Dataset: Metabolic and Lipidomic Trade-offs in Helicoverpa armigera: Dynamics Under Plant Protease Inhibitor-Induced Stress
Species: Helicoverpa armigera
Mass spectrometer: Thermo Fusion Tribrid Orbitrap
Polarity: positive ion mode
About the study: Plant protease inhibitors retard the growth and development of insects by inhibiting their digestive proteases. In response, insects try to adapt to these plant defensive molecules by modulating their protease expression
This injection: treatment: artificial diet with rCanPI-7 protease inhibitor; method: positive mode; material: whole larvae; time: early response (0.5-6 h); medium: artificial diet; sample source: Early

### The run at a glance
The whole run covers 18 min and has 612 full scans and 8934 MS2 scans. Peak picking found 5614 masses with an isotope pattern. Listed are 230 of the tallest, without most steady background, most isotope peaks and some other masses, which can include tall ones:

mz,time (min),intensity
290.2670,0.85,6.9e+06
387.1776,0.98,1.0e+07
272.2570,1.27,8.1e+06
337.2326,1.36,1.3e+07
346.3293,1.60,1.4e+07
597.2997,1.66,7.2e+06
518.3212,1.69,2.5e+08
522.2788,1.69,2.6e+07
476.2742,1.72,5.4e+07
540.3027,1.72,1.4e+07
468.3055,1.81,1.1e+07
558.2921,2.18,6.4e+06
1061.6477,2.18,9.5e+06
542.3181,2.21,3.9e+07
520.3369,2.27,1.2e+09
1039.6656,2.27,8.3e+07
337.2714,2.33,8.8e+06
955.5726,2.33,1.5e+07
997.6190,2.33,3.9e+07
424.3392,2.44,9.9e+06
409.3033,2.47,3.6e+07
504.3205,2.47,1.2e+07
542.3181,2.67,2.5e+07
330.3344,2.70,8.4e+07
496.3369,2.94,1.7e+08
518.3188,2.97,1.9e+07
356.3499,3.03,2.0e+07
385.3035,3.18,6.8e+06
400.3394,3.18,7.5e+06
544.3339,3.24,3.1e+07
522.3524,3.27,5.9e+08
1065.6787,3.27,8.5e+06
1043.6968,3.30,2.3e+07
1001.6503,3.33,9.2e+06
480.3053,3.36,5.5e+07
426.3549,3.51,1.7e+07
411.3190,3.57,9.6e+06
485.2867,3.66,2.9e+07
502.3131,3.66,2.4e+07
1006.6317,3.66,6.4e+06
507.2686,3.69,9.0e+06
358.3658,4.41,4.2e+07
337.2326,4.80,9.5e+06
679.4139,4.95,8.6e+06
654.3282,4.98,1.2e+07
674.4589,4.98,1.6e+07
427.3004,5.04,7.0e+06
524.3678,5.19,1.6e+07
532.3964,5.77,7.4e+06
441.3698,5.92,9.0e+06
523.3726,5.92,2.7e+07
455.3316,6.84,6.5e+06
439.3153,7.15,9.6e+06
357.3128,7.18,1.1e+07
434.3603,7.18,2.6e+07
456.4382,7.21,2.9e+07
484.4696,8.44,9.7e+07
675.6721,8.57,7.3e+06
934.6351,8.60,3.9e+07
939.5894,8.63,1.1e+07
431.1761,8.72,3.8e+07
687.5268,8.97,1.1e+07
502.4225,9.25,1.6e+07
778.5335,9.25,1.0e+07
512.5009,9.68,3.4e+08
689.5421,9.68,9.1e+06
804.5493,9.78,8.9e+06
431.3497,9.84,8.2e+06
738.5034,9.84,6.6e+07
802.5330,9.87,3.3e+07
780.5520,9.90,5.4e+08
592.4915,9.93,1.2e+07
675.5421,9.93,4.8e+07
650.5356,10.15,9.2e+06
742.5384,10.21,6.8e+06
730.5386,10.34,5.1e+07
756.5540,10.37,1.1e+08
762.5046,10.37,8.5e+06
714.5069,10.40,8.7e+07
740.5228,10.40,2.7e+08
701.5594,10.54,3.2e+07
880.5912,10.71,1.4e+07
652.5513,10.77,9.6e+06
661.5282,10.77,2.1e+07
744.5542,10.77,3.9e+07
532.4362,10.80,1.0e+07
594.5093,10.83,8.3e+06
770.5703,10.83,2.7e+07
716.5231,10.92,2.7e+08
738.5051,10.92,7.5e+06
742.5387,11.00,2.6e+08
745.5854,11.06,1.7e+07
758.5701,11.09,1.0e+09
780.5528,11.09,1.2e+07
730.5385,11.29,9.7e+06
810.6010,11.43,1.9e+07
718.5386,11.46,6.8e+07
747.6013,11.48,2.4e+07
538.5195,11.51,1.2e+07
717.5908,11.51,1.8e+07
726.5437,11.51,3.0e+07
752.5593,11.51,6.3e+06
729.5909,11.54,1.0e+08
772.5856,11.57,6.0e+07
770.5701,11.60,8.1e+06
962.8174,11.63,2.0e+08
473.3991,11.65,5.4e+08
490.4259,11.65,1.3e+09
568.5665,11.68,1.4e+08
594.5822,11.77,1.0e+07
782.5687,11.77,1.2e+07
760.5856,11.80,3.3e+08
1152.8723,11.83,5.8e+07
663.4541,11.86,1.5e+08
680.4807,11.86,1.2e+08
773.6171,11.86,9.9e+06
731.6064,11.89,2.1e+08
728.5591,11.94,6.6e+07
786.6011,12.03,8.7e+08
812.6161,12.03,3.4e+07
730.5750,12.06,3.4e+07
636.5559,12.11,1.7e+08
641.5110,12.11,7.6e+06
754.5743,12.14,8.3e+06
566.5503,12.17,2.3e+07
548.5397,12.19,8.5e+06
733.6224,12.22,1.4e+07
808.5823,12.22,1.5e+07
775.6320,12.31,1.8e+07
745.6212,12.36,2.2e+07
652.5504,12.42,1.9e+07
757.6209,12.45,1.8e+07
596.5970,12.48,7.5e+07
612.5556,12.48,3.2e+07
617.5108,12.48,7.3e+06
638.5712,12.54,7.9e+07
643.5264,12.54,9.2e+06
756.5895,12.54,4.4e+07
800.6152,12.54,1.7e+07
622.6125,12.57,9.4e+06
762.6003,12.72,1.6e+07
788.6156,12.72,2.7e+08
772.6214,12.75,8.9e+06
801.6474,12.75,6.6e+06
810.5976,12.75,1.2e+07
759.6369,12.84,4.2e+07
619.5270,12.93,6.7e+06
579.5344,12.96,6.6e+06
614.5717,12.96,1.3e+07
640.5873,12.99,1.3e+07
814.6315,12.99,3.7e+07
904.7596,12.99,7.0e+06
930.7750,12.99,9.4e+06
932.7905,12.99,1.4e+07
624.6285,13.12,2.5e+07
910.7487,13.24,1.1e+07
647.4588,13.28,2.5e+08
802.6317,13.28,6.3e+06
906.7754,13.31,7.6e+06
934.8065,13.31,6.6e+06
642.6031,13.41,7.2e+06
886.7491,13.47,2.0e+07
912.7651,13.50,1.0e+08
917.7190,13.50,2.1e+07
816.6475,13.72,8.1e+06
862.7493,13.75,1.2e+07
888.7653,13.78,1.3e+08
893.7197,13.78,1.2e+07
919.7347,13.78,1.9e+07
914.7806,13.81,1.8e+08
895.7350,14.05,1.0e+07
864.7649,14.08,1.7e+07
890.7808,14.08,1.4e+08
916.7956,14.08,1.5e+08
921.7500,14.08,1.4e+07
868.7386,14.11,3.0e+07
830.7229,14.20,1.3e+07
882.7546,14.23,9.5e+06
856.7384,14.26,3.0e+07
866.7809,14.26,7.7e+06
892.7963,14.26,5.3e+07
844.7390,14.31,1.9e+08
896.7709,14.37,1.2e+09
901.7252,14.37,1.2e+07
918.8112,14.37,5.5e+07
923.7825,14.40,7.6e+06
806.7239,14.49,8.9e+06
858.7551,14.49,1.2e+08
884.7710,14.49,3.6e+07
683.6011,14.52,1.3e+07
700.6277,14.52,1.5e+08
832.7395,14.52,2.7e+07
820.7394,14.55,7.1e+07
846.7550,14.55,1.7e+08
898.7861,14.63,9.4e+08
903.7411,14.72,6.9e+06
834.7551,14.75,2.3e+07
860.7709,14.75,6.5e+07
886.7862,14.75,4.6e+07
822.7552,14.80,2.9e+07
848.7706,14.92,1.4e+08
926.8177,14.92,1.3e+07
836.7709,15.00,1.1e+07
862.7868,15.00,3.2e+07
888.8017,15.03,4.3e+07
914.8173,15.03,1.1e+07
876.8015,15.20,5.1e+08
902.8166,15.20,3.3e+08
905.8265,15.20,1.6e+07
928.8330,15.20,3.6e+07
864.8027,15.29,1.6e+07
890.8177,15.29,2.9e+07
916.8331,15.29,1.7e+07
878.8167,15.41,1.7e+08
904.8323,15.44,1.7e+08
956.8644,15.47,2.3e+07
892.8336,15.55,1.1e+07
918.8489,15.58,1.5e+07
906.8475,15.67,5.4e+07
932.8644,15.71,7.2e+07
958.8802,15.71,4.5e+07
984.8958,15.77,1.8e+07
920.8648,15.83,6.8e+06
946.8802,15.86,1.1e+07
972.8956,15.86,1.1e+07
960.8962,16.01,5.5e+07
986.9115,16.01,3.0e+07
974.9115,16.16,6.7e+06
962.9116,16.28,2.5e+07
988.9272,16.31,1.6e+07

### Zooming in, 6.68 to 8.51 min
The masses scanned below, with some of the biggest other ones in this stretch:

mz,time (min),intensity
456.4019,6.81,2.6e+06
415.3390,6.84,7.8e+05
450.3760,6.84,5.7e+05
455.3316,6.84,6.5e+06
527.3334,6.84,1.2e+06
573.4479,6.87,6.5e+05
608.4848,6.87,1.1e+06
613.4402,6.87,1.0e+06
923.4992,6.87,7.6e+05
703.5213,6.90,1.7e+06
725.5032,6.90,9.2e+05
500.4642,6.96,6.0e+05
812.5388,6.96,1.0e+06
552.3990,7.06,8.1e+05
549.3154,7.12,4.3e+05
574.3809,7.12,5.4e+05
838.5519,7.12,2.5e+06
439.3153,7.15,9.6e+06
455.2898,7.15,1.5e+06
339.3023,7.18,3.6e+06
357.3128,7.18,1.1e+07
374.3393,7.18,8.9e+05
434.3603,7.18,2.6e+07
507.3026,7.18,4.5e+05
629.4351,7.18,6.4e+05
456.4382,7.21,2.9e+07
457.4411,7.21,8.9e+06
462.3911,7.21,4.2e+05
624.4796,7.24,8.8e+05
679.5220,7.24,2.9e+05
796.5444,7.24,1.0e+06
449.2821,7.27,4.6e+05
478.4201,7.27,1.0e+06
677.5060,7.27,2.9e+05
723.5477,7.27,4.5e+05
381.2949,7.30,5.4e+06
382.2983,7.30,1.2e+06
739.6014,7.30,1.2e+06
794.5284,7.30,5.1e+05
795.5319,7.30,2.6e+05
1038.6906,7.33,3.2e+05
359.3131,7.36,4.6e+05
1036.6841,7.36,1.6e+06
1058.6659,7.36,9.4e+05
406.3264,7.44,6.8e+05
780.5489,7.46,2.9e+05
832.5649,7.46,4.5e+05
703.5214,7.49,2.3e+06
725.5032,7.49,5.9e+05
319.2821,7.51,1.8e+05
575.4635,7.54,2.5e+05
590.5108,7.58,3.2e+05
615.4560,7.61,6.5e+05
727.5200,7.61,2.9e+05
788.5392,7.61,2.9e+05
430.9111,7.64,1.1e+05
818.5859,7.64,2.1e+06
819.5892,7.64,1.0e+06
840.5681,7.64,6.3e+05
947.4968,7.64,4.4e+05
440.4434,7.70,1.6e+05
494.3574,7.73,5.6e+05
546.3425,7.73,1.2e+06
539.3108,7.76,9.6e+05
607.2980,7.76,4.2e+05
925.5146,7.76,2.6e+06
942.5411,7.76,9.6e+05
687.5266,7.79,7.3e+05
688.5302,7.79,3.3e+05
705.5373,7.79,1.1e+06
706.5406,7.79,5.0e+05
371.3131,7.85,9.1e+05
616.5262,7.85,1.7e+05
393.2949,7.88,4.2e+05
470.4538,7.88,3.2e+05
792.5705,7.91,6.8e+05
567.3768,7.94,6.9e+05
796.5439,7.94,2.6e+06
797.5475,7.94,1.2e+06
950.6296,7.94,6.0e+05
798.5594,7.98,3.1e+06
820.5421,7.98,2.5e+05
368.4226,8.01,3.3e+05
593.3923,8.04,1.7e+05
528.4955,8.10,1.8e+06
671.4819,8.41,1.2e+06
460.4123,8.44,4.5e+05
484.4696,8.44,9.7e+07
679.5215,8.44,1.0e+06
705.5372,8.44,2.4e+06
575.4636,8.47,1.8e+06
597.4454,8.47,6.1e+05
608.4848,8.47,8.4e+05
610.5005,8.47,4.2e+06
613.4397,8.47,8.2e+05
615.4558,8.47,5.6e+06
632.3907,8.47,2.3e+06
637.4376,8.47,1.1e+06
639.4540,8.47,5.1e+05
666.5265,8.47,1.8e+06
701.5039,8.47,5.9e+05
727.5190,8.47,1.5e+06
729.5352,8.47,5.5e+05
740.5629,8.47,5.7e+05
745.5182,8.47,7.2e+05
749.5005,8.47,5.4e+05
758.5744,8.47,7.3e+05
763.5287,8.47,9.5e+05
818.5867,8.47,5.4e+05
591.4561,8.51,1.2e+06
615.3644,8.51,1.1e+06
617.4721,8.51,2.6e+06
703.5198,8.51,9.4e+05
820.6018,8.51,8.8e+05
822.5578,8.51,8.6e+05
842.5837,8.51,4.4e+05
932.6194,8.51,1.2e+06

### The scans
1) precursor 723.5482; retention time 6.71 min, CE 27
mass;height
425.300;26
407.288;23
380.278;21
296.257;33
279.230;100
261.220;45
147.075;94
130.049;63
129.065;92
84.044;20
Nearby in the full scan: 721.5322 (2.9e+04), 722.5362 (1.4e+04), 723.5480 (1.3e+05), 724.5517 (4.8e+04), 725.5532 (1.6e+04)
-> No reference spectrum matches. Formula: undetermined. Small ions: 130.049 C5H8NO3+, 84.044 C4H6NO+.

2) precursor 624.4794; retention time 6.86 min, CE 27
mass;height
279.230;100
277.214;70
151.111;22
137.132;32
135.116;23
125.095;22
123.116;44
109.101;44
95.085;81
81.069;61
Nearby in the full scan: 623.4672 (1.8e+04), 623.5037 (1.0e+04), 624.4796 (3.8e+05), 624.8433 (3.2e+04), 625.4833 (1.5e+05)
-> Best ion formula, uncertain: C36H66NO7+.
Chance of each structure for C36H62O7 [M+NH4]+: CCCCCC1OC1CC=CCCCCCCCC(=O)OOOC(=O)CCCCCCCC=CCC1OC1CCCCC (in silico), p=12%; other, p=88%
Fragment ions: 81.069 = C6H9+; 95.085 = C7H11+; 109.101 = C8H13+; 123.116 = C9H15+; 125.095 = C8H13O+; 135.116 = C10H15+; 137.132 = C10H17+; 151.111 = C10H15O+; 277.214 = C18H29O2+; 279.230 = C18H31O2+

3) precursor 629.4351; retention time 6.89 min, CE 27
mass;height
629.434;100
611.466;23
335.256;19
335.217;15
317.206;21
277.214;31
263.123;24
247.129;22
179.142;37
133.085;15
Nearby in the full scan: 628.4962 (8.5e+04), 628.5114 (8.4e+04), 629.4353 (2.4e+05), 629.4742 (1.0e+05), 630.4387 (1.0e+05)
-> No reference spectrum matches. Formula: undetermined.

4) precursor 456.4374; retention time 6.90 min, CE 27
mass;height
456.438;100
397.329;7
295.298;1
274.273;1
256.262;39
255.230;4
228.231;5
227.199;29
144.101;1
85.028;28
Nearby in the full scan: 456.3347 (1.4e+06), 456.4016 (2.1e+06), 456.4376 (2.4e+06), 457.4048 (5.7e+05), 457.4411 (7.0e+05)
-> Best ion formula, uncertain: C28H58NO3+. The spectrum may be mixed.
Fragment ions: 85.028 = C4H5O2+; 227.199 = C14H27O2+; 228.231 = C14H30NO+; 255.230 = C16H31O2+; 256.262 = C16H34NO+; 456.438 = C28H58NO3+ (precursor)

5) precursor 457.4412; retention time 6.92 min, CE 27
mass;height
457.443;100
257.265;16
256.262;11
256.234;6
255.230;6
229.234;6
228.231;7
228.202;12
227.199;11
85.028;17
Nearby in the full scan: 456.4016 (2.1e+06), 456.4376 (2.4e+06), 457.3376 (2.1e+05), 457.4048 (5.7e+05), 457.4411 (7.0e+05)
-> Best ion formula, uncertain: C28H58NO3+. What was isolated is the M+1 isotope of that ion. The spectrum may be mixed.

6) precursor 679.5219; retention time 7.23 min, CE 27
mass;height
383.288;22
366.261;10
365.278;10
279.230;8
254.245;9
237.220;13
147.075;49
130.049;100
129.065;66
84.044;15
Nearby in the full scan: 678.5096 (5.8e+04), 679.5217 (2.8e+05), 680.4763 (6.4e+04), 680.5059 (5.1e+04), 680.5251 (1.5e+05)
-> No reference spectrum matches. Formula: undetermined. Small ions: 130.049 C5H8NO3+, 84.044 C4H6NO+.

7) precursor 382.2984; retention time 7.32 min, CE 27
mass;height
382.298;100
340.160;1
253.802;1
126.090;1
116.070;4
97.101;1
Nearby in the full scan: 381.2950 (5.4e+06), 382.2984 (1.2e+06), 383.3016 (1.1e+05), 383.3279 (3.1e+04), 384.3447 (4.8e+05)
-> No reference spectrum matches. Formula: undetermined. Small ions: 116.070 C5H10NO2+, 97.101 C7H13+.

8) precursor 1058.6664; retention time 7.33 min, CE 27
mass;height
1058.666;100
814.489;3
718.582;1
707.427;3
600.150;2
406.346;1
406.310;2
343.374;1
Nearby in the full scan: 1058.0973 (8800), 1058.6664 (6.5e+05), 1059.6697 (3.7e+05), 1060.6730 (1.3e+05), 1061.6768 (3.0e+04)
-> Best ion formula, uncertain: C53H93N7NaO13+.

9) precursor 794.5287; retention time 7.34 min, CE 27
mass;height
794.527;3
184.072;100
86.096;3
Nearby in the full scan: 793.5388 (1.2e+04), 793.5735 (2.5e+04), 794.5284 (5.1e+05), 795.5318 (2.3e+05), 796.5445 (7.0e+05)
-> Probably PC 36:6;O, C44H76NO9P, as [M+H]+.
Fragment ions: 184.072 = C5H15NO4P+; 794.527 = C44H77NO9P+ (precursor)

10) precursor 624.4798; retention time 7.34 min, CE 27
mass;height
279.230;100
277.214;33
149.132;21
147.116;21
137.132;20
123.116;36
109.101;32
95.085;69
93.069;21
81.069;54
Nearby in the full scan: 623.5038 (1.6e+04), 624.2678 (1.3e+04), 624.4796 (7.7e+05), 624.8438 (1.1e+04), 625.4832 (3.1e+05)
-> Best ion formula, uncertain: C36H66NO7+.
Chance of each structure for C36H62O7 [M+NH4]+: CCCCCC1OC1CC=CCCCCCCCC(=O)OOOC(=O)CCCCCCCC=CCC1OC1CCCCC (in silico), p=12%; other, p=88%
Fragment ions: 81.069 = C6H9+; 93.069 = C7H9+; 95.085 = C7H11+; 109.101 = C8H13+; 123.116 = C9H15+; 137.132 = C10H17+; 147.116 = C11H15+; 149.132 = C11H17+; 277.214 = C18H29O2+; 279.230 = C18H31O2+

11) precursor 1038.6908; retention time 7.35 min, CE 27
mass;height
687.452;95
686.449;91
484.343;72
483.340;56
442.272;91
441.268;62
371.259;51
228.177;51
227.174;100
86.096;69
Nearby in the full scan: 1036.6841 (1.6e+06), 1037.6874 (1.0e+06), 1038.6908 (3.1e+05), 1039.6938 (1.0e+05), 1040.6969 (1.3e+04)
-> Best ion formula, uncertain: C53H94N7O13+. What was isolated is the M+2 isotope of that ion.

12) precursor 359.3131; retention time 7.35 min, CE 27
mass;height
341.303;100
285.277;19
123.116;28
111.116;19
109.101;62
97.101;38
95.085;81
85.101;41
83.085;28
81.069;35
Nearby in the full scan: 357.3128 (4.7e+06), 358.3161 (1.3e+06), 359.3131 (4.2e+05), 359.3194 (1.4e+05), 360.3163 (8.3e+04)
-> Level 3: C21H42O4 | [M+H]+ | MG 18:0 or isomer. Class: monoacylglycerol.
Fragment ions: 81.069 = C6H9+; 83.085 = C6H11+; 85.101 = C6H13+; 95.085 = C7H11+; 97.101 = C7H13+; 109.101 = C8H13+; 111.116 = C8H15+; 123.116 = C9H15+; 285.277 = C18H37O2+ loss of C3H6O2; 341.303 = C21H41O3+ loss of H2O

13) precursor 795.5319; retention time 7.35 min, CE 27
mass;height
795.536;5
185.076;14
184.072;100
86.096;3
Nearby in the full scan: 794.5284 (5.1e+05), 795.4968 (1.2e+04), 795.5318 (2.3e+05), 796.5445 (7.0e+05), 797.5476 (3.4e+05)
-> A weak lead: PC 36:6;O, C44H76NO9P, [M+H]+. What was isolated is the M+1 isotope of that ion.

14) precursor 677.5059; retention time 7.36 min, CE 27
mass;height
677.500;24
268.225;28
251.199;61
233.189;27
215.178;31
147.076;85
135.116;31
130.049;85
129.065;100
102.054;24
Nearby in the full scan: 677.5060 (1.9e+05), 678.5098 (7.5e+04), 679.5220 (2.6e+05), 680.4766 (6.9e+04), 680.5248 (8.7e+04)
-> Likely formula C39H68N2O7 ([M+H]+, ion C39H69N2O7+).
Fragment ions: 102.054 = C4H8NO2+; 129.065 = C5H9N2O2+; 130.049 = C5H8NO3+; 135.116 = C10H15+; 147.076 = C5H11N2O3+; 215.178 = C16H23+; 233.189 = C16H25O+; 251.199 = C16H27O2+; 268.225 = C16H30NO2+; 677.500 = C39H69N2O7+ (precursor)

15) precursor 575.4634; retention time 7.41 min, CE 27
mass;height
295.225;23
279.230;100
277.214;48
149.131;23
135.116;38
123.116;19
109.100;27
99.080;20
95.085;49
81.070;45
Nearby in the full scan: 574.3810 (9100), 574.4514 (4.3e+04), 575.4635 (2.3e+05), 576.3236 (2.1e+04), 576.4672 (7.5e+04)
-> Best ion formula, uncertain: C36H63O5+.
Fragment ions: 81.070 = C6H9+; 95.085 = C7H11+; 99.080 = C6H11O+; 109.100 = C8H13+; 123.116 = C9H15+; 135.116 = C10H15+; 149.131 = C11H17+; 277.214 = C18H29O2+; 279.230 = C18H31O2+; 295.225 = C18H31O3+

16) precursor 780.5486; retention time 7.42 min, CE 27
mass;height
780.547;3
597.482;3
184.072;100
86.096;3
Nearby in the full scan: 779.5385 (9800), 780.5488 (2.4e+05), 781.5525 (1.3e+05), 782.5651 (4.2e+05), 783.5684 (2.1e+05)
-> Likely formula C44H78NO8P ([M+H]+, ion C44H79NO8P+). Class: Glycerophospholipids. A better scan would help confirm this.
Fragment ions: 184.072 = C5H15NO4P+; 780.547 = C44H79NO8P+ (precursor)

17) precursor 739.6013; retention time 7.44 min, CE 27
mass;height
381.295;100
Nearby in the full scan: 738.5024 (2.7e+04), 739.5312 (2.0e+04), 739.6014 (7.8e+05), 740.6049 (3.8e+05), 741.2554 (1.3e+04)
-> Comes out with scan 12, and the two masses fit one molecule, C21H42O4, as [M+H]+ there and [2M+Na]+ here. The ion is then C42H84NaO8+.

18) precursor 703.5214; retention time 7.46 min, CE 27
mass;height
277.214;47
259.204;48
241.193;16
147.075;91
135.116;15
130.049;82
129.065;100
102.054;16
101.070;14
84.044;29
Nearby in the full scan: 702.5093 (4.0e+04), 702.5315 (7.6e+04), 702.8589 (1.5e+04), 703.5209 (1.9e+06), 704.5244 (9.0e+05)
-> Best ion formula, uncertain: C41H71N2O7+. This ion alone may not settle the call.
Fragment ions: 84.044 = C4H6NO+; 101.070 = C4H9N2O+; 102.054 = C4H8NO2+; 129.065 = C5H9N2O2+; 130.049 = C5H8NO3+; 135.116 = C10H15+; 147.075 = C5H11N2O3+; 241.193 = C18H25+; 259.204 = C18H27O+; 277.214 = C18H29O2+

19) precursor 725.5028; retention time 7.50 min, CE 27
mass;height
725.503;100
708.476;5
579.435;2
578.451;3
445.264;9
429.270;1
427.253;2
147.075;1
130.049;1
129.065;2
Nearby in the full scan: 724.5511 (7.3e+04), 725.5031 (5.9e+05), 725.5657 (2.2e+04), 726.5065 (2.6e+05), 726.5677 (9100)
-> Likely formula C41H70N2O7 ([M+Na]+, ion C41H70N2NaO7+).
Fragment ions: 129.065 = C5H9N2O2+; 130.049 = C5H8NO3+; 147.075 = C5H11N2O3+; 427.253 = C23H36N2NaO4+; 708.476 = C41H67NNaO7+ loss of NH3; 725.503 = C41H70N2NaO7+ (precursor)

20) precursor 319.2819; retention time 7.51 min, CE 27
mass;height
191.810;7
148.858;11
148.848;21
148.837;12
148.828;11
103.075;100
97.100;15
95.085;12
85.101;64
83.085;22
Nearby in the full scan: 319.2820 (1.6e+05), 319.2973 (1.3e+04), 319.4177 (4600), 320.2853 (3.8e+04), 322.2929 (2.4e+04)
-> Best ion formula, uncertain: C18H39O4+. This spectrum alone may not be enough to confirm it.
Chance of each structure for C18H38O4 [M+H]+: Triethylene Glycol Monododecyl Ether, CCCCCCCCCCCCOCCOCCOCCO, p=27%; other, p=73%
Fragment ions: 83.085 = C6H11+; 85.101 = C6H13+; 95.085 = C7H11+; 97.100 = C7H13+; 103.075 = C5H11O2+

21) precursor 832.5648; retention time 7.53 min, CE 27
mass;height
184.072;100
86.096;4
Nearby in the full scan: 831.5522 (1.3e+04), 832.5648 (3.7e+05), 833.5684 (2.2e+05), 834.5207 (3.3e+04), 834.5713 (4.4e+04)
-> Best ion formula, uncertain: C44H83NO11P+. Class: Glycerophospholipids.
Fragment ions: 184.072 = C5H15NO4P+

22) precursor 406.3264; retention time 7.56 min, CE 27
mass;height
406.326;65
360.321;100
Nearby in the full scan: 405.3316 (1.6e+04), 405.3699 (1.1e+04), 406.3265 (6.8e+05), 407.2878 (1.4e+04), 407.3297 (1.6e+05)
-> The ion is C23H45NNaO3+. A better scan would help confirm this.
Chance of each structure for C23H45NO3 [M+Na]+: Serinolamide A, CCCCCCCCCCCCCC=CCCC(=O)N(C)C(CO)COC, p=9%; 11-(dodecanoylamino)undecanoic acid, CCCCCCCCCCCC(=O)NCCCCCCCCCCC(=O)O, p=3%; other, p=88%
Fragment ions: 360.321 = C22H43NNaO+ loss of CH2O2; 406.326 = C23H45NNaO3+ (precursor)

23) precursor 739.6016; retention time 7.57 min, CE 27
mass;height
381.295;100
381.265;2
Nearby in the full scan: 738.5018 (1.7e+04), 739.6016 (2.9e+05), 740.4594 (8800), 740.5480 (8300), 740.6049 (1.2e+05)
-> This mass peaks at the same time as that of scan 12, and together they fit one molecule, C21H42O4, as [M+H]+ there and [2M+Na]+ here. That would make the ion C42H84NaO8+.

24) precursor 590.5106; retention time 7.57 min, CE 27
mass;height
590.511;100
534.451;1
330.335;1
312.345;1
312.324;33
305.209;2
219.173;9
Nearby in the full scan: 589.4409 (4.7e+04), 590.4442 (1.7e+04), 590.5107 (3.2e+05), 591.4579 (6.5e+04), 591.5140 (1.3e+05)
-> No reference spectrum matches. Candidate ion formulas, none certain: C37H68NO4+ 0.40.

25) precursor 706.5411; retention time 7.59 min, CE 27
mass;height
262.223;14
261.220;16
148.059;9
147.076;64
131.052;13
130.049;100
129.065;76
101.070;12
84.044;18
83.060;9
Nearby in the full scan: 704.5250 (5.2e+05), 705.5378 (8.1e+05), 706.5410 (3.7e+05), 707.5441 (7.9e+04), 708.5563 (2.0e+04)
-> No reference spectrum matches. Formula: undetermined. Small ions: 130.049 C5H8NO3+, 101.070 C4H9N2O+, 84.044 C4H6NO+, 83.060 C4H7N2+.

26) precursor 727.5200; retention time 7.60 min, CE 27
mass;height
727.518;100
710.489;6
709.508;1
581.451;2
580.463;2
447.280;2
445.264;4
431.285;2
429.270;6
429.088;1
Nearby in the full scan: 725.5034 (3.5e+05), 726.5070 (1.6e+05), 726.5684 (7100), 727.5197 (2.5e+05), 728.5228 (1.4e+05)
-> Best ion formula, uncertain: C41H72N2NaO7+.
Chance of each structure for C41H72N2O7 [M+Na]+: CCCCCC=CCC=CCCCCCCCC(=O)OC(C=CCCCCCCCC)CCCCCCC(=O)NCC(=O)NC(CO)C(=O)O, p=48%; other, p=52%
Fragment ions: 709.508 = C41H70N2NaO6+ loss of H2O; 710.489 = C41H69NNaO7+ loss of NH3; 727.518 = C41H72N2NaO7+ (precursor)

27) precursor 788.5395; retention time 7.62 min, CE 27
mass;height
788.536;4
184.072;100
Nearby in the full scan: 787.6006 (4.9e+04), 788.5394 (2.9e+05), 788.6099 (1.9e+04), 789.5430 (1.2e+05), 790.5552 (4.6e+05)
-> Probably PS 36:2, C42H78NO10P, as [M+H]+.
Fragment ions: 184.072 = C5H15NO4P+; 788.536 = C42H79NO10P+ (precursor)

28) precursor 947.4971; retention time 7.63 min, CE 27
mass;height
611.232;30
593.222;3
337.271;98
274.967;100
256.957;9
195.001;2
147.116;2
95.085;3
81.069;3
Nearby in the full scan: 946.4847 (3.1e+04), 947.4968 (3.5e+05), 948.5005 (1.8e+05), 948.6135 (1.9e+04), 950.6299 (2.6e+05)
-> [M+Na]+ of C45H82O15P2; a weak lead is CCCCCC=CCC=CCCCCCCCC(=O)OCC(O)COP(=O)(O)OCC(O)COP(=O)(O)OCC(O)COC(=O)CCCCCCCC=CCC=CCCCCC or something close to it.
Fragment ions: 256.957 = C3H8NaO8P2+

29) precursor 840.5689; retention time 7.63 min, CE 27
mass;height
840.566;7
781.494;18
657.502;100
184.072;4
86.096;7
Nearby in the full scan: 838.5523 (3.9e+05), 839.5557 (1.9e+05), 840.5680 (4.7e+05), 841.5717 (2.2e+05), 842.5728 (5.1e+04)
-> Probably PC 36:2;O2, C44H84NO10P, as [M+Na]+. This ion alone may not settle the call.
Fragment ions: 86.096 = C5H12N+; 781.494 = C41H75NaO10P+ loss of C3H9N; 840.566 = C44H84NNaO10P+ (precursor)

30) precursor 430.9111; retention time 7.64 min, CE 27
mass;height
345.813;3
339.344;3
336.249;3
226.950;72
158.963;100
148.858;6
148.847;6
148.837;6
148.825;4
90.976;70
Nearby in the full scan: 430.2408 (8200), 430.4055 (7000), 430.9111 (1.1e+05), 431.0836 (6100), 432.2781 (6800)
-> Likely salt cluster ion.

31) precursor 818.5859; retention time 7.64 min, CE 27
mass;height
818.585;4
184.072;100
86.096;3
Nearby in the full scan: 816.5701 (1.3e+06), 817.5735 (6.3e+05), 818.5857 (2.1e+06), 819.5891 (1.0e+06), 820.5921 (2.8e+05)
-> Comes out with scan 29, and together they fit one molecule, C44H84NO10P, as [M+Na]+ there and [M+H]+ here. Probably PC 36:2;O2, C44H84NO10P, as [M+H]+.
Fragment ions: 184.072 = C5H15NO4P+; 818.585 = C44H85NO10P+ (precursor)

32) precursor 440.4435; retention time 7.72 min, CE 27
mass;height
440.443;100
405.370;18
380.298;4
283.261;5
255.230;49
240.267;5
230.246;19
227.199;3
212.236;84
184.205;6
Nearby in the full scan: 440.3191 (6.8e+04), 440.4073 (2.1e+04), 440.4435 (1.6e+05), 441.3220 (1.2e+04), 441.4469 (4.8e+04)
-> Best ion formula, uncertain: C28H58NO2+. Class: Fatty Acyls.
Fragment ions: 184.205 = C12H26N+; 212.236 = C14H30N+; 230.246 = C14H32NO+; 240.267 = C16H34N+; 255.230 = C16H31O2+ loss of C12H27N; 283.261 = C18H35O2+ loss of C10H23N; 440.443 = C28H58NO2+ (precursor)

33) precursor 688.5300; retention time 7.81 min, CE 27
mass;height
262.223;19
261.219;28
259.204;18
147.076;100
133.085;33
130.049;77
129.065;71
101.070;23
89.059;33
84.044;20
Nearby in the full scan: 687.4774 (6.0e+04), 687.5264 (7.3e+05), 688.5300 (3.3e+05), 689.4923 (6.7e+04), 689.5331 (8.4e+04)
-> [M+H]+ of C41H70N2O6; a weak lead is CCCCCC=CCC=CCCCCCCCC(=O)OC(C)CCCC=CCC=CCCCCCCCC(=O)NC(CCC(N)=O)C(=O)O or something close to it. Class: Carboxylic acids and derivatives. What was isolated is the M+1 isotope of that ion.

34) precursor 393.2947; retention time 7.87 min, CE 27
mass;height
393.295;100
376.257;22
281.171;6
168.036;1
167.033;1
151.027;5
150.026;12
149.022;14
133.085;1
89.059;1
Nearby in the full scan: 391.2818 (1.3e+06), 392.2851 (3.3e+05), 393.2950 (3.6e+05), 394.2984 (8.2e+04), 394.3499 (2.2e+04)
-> The ion is C22H42NaO4+.

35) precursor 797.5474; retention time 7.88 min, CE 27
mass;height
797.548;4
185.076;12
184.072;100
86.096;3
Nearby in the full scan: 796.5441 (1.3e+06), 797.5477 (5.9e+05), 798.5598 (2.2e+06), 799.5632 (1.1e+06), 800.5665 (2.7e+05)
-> A weak lead: PC 36:5;O, C44H78NO9P, [M+H]+. What was isolated is the M+1 isotope of that ion.

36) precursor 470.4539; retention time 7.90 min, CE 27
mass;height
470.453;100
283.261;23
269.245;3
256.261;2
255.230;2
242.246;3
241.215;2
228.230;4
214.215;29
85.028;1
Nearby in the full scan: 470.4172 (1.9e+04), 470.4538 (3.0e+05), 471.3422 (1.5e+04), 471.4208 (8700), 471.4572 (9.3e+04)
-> A weak lead: Cer 29:0;O2, C29H59NO3, [M+H]+. A better scan would help confirm this.
Fragment ions: 85.028 = C4H5O2+; 214.215 = C13H28NO+; 228.230 = C14H30NO+; 241.215 = C15H29O2+; 242.246 = C15H32NO+; 255.230 = C16H31O2+; 256.261 = C16H34NO+; 269.245 = C17H33O2+; 283.261 = C18H35O2+ loss of C11H25NO; 470.453 = C29H60NO3+ (precursor)

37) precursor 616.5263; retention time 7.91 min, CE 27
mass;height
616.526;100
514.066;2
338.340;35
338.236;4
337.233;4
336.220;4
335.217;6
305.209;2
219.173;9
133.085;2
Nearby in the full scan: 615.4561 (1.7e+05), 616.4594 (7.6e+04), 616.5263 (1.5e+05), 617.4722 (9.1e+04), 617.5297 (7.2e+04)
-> Best ion formula, uncertain: C39H70NO4+.
Chance of each structure for C39H69NO4 [M+H]+: CCCCCCCCCCCCCCCCCCCC(=O)NCCOC(=O)CCc1cc(C(C)(C)C)c(O)c(C(C)(C)C)c1 (in silico), p=10%; other, p=90%
Fragment ions: 219.173 = C15H23O+; 305.209 = C19H29O3+; 335.217 = C20H31O4+; 337.233 = C20H33O4+; 338.340 = C22H44NO+; 616.526 = C39H70NO4+ (precursor)

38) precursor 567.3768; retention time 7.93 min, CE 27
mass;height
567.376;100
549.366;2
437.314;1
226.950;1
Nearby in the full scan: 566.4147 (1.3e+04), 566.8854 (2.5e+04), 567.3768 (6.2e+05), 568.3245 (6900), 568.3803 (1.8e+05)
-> Likely formula C29H56N2O5S ([M+Na]+, ion C29H56N2NaO5S+). Class: Fatty Acyls. This ion alone may not settle the call.
Fragment ions: 549.366 = C29H54N2NaO4S+ loss of H2O; 567.376 = C29H56N2NaO5S+ (precursor)

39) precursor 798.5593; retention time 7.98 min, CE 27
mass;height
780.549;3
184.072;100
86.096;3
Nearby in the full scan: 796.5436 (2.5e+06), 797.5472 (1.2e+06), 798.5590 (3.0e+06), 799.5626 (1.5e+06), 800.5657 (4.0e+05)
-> Lipid PC 36:4;O (C44H80NO9P, [M+H]+); chains and positions are not fixed.
Fragment ions: 184.072 = C5H15NO4P+

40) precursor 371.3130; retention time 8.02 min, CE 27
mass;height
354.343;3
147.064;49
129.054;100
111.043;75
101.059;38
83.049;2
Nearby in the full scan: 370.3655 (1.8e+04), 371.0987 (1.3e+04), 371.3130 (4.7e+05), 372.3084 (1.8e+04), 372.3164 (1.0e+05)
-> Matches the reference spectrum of Di(2-ethylhexyl) adipate. Formula C22H42O4, ion [M+H]+, structure C(CC)(CCCC)COC(=O)CCCCC(=O)OCC(CC)CCCC. Stereochemistry is not determined. Compound class: Fatty Acyls.
Fragment ions: 83.049 = C5H7O+; 101.059 = C5H9O2+; 111.043 = C6H7O2+; 129.054 = C6H9O3+; 147.064 = C6H11O4+

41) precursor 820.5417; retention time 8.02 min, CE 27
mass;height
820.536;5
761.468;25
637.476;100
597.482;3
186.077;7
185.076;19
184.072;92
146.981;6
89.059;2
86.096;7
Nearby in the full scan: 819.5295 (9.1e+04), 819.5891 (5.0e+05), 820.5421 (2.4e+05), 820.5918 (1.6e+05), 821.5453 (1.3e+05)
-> Elutes with scan 39, and the two masses fit one molecule, C44H80NO9P, as [M+H]+ there and [M+Na]+ here. From this scan alone: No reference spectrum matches. Formula: undetermined. Mass differences fit C3H9N to 761.468. Small ions: 86.096 C5H12N+.

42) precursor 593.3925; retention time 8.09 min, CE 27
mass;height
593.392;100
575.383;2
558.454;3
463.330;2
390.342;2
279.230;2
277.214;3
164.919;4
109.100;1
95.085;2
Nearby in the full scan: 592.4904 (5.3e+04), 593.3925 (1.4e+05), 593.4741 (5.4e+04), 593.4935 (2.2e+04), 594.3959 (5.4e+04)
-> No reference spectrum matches. Formula: undetermined. Small ions: 109.100 C8H13+, 95.085 C7H11+.

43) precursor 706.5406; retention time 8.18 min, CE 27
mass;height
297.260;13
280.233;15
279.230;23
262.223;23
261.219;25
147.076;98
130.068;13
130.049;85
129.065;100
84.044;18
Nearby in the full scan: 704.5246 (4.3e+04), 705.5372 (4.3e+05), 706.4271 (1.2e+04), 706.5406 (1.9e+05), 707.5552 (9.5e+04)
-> Best ion formula, uncertain: C36H77NNaO10+. This ion alone may not settle the call. Much of the strong signal is not assigned to this ion.

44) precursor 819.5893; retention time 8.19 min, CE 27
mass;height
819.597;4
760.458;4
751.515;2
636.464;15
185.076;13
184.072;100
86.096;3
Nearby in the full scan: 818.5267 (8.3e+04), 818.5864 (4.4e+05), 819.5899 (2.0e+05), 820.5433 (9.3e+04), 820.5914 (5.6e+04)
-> Probably PC 36:2;O2, C44H84NO10P, as [M+H]+. What was isolated is the M+1 isotope of that ion.

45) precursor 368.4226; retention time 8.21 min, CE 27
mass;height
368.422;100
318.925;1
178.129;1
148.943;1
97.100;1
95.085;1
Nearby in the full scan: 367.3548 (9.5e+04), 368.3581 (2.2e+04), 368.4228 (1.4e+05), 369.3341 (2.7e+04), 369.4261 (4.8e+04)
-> Best ion formula, uncertain: C25H54N+. A better scan would help confirm this.

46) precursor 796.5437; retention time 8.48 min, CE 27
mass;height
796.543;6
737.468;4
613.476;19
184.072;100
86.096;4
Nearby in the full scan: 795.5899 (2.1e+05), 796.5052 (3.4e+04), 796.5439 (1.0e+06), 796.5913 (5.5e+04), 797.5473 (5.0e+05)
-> Best ion formula, uncertain: C42H80NNaO9P+. This ion alone may not settle the call.
Fragment ions: 86.096 = C5H12N+; 737.468 = C39H71NaO9P+ loss of C3H9N; 796.543 = C42H80NNaO9P+ (precursor)

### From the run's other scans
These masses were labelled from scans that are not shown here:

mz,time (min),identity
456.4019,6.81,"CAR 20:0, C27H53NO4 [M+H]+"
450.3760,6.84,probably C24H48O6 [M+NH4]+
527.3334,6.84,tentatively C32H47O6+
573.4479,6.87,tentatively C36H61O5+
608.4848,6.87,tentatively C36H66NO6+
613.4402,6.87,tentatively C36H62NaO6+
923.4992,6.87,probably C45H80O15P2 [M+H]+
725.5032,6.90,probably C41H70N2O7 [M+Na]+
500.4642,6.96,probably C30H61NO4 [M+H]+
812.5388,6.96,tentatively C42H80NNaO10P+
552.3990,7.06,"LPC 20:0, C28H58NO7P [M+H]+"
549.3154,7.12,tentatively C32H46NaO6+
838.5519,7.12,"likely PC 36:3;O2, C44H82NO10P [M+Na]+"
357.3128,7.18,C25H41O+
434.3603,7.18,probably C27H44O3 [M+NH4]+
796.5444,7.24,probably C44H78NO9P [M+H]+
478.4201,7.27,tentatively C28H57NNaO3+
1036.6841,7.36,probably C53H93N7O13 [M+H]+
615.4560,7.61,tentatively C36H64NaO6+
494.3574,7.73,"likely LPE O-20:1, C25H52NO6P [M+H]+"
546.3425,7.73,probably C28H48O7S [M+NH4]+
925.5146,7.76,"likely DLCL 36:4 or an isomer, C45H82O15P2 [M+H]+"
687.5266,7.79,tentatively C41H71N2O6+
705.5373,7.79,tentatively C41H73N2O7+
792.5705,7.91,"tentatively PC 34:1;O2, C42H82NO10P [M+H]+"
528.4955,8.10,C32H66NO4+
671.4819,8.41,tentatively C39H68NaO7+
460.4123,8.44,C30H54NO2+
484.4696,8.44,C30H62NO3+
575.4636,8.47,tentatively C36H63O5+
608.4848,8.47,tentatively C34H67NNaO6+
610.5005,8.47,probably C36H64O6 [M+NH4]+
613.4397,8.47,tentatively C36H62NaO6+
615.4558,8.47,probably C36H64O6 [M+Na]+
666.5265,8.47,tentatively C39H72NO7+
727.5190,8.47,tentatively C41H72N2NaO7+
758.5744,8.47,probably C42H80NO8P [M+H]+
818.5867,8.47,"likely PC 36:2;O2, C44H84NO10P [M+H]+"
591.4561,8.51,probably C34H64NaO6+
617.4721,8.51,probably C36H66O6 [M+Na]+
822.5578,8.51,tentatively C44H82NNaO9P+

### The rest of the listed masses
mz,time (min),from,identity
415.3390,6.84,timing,probably [M+H-H2O]+ of the molecule that gives 450.3760 (C24H48O6)
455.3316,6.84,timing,probably [M+Na]+ of the molecule that gives 450.3760 (C24H48O6)
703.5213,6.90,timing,probably [M+H]+ of the molecule that gives 725.5032 (C41H70N2O7)
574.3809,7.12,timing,probably [M+Na]+ of the molecule that gives 552.3990 (LPC 20:0)
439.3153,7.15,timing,probably [M+Na]+ of the molecule that gives 434.3603 (C27H44O3)
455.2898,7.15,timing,probably [M+K]+ of the molecule that gives 434.3603 (C27H44O3)
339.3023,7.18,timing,probably [M+H-H2O]+ of the molecule that gives 357.3128 (C25H40O)
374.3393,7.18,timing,probably [M+NH4]+ of the molecule that gives 357.3128 (C25H40O)
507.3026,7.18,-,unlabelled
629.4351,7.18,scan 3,unlabelled
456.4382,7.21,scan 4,tentatively C28H58NO3+ (the spectrum may be mixed)
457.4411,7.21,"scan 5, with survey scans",probably an isotope peak of 456.4382
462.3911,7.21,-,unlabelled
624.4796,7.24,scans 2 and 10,tentatively C36H66NO7+
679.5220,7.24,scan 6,unlabelled
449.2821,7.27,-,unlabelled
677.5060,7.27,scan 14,probably C39H68N2O7 [M+H]+
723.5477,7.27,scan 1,unlabelled
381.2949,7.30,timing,probably [M+Na]+ of the molecule that gives 359.3131 (tentatively MG 18:0 or an isomer)
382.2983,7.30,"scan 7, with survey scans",probably an isotope peak of 381.2949
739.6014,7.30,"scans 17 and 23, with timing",probably [2M+Na]+ of the molecule that gives 359.3131 (tentatively MG 18:0 or an isomer)
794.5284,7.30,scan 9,"likely PC 36:6;O, C44H76NO9P [M+H]+"
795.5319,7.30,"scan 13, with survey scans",probably an isotope peak of 794.5284
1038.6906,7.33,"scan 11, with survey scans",probably an isotope peak of 1036.6841
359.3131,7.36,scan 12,"tentatively MG 18:0 or an isomer, C21H42O4 [M+H]+"
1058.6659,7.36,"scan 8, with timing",probably [M+Na]+ of the molecule that gives 1036.6841 (C53H93N7O13)
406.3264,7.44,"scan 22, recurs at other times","probably C23H45NNaO3+ (perhaps background, or a peak's tail)"
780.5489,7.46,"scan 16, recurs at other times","probably C44H78NO8P [M+H]+ (perhaps background, or a peak's tail)"
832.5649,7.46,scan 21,tentatively C44H83NO11P+
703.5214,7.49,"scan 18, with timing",probably [M+H]+ of the molecule that gives 725.5032 (C41H70N2O7)
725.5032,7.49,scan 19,probably C41H70N2O7 [M+Na]+
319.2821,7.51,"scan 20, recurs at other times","tentatively C18H39O4+ (perhaps background, or a peak's tail)"
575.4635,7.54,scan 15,tentatively C36H63O5+
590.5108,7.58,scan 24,unlabelled
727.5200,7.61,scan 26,tentatively C41H72N2NaO7+
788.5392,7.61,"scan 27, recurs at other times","likely PS 36:2, C42H78NO10P [M+H]+ (perhaps background, or a peak's tail)"
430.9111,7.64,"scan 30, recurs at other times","probably a salt cluster ion (perhaps background, or a peak's tail)"
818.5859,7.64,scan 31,"likely PC 36:2;O2, C44H84NO10P [M+H]+"
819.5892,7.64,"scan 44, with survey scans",probably an isotope peak of 818.5859
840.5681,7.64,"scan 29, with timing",probably [M+Na]+ of the molecule that gives 818.5859 (likely PC 36:2;O2)
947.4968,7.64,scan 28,"tentatively CCCCCC=CCC=CCCCCCCCC(=O)OCC(O)COP(=O)(O)OCC(O)COP(=O)(O)OCC(O)COC(=O)CCCCCCCC=CCC=CCCCCC or an isomer, C45H82O15P2 [M+Na]+"
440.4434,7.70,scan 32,tentatively C28H58NO2+
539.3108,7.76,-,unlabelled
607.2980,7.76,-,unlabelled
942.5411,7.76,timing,probably [M+NH4]+ of the molecule that gives 925.5146 (likely DLCL 36:4 or an isomer)
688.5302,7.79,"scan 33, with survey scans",probably an isotope peak of 687.5266
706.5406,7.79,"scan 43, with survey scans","probably an isotope peak of 705.5373, and not the ion that its scan alone suggests"
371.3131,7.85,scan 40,"putatively Di(2-ethylhexyl) adipate, C22H42O4 [M+H]+, usually a lab contaminant"
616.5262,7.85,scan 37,tentatively C39H70NO4+
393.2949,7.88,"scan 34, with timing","probably [M+Na]+ of the molecule that gives 371.3131 (putatively Di(2-ethylhexyl) adipate), usually a lab contaminant"
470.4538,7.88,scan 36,"tentatively Cer 29:0;O2, C29H59NO3 [M+H]+"
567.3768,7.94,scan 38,probably C29H56N2O5S [M+Na]+
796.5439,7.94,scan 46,tentatively C42H80NNaO9P+
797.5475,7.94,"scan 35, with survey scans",probably an isotope peak of 796.5439
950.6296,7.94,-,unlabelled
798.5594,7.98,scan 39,"PC 36:4;O, C44H80NO9P [M+H]+"
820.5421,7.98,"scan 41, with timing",probably [M+Na]+ of the molecule that gives 798.5594 (PC 36:4;O)
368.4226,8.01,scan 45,tentatively C25H54N+
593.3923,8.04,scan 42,unlabelled
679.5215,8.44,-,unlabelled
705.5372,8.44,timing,probably [M+H]+ of the molecule that gives 727.5190 (tentatively C41H72N2O7)
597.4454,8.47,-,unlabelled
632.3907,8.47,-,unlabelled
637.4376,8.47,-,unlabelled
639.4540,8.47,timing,probably [M+2Na-H]+ of the molecule that gives 617.4721 (C36H66O6)
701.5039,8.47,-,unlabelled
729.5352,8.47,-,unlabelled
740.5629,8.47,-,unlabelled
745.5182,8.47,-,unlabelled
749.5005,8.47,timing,probably [M+2Na-H]+ of the molecule that gives 727.5190 (tentatively C41H72N2O7)
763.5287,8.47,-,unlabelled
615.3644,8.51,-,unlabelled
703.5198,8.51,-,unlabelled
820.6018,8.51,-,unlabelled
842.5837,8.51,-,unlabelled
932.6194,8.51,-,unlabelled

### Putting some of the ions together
- At 6.84 min, 3 masses probably come from one molecule, C24H48O6: 450.3760 [M+NH4]+, 455.3316 [M+Na]+ and 415.3390 [M+H-H2O]+.
- At 6.90 min, 2 masses probably come from one molecule, C41H70N2O7: 725.5032 [M+Na]+ and 703.5213 [M+H]+.
- At 7.06 min, 2 masses probably come from one molecule, LPC 20:0 (C28H58NO7P): 552.3990 [M+H]+ and 574.3809 [M+Na]+.
- At 7.18 min, 3 masses probably come from one molecule, C27H44O3: 434.3603 [M+NH4]+, 439.3153 [M+Na]+ and 455.2898 [M+K]+.
- At 7.18 min, 3 masses probably come from one molecule, C25H40O: 357.3128 [M+H]+, 374.3393 [M+NH4]+ and 339.3023 [M+H-H2O]+.
- At 7.36 min, 3 masses probably come from one molecule, tentatively MG 18:0 or an isomer (C21H42O4): 359.3131 [M+H]+, 381.2949 [M+Na]+ and 739.6014 [2M+Na]+.
- At 7.36 min, 2 masses probably come from one molecule, C53H93N7O13: 1036.6841 [M+H]+ and 1058.6659 [M+Na]+.
- At 7.49 min, 2 masses probably come from one molecule, C41H70N2O7: 725.5032 [M+Na]+ and 703.5214 [M+H]+.
- At 7.64 min, 2 masses probably come from one molecule, likely PC 36:2;O2 (C44H84NO10P): 818.5859 [M+H]+ and 840.5681 [M+Na]+.
- At 7.76 min, 2 masses probably come from one molecule, likely DLCL 36:4 or an isomer (C45H82O15P2): 925.5146 [M+H]+ and 942.5411 [M+NH4]+.
- At 7.85 min, 2 masses probably come from one molecule, putatively Di(2-ethylhexyl) adipate (C22H42O4), usually a lab contaminant: 371.3131 [M+H]+ and 393.2949 [M+Na]+.
- At 7.98 min, 2 masses probably come from one molecule, PC 36:4;O (C44H80NO9P): 798.5594 [M+H]+ and 820.5421 [M+Na]+.
- At 8.47 min, 3 masses probably come from one molecule, C41H72N2O7: 727.5190 [M+Na]+, 705.5372 [M+H]+ and 749.5005 [M+2Na-H]+.
- At 8.51 min, 2 masses probably come from one molecule, C36H66O6: 617.4721 [M+Na]+ and 639.4540 [M+2Na-H]+.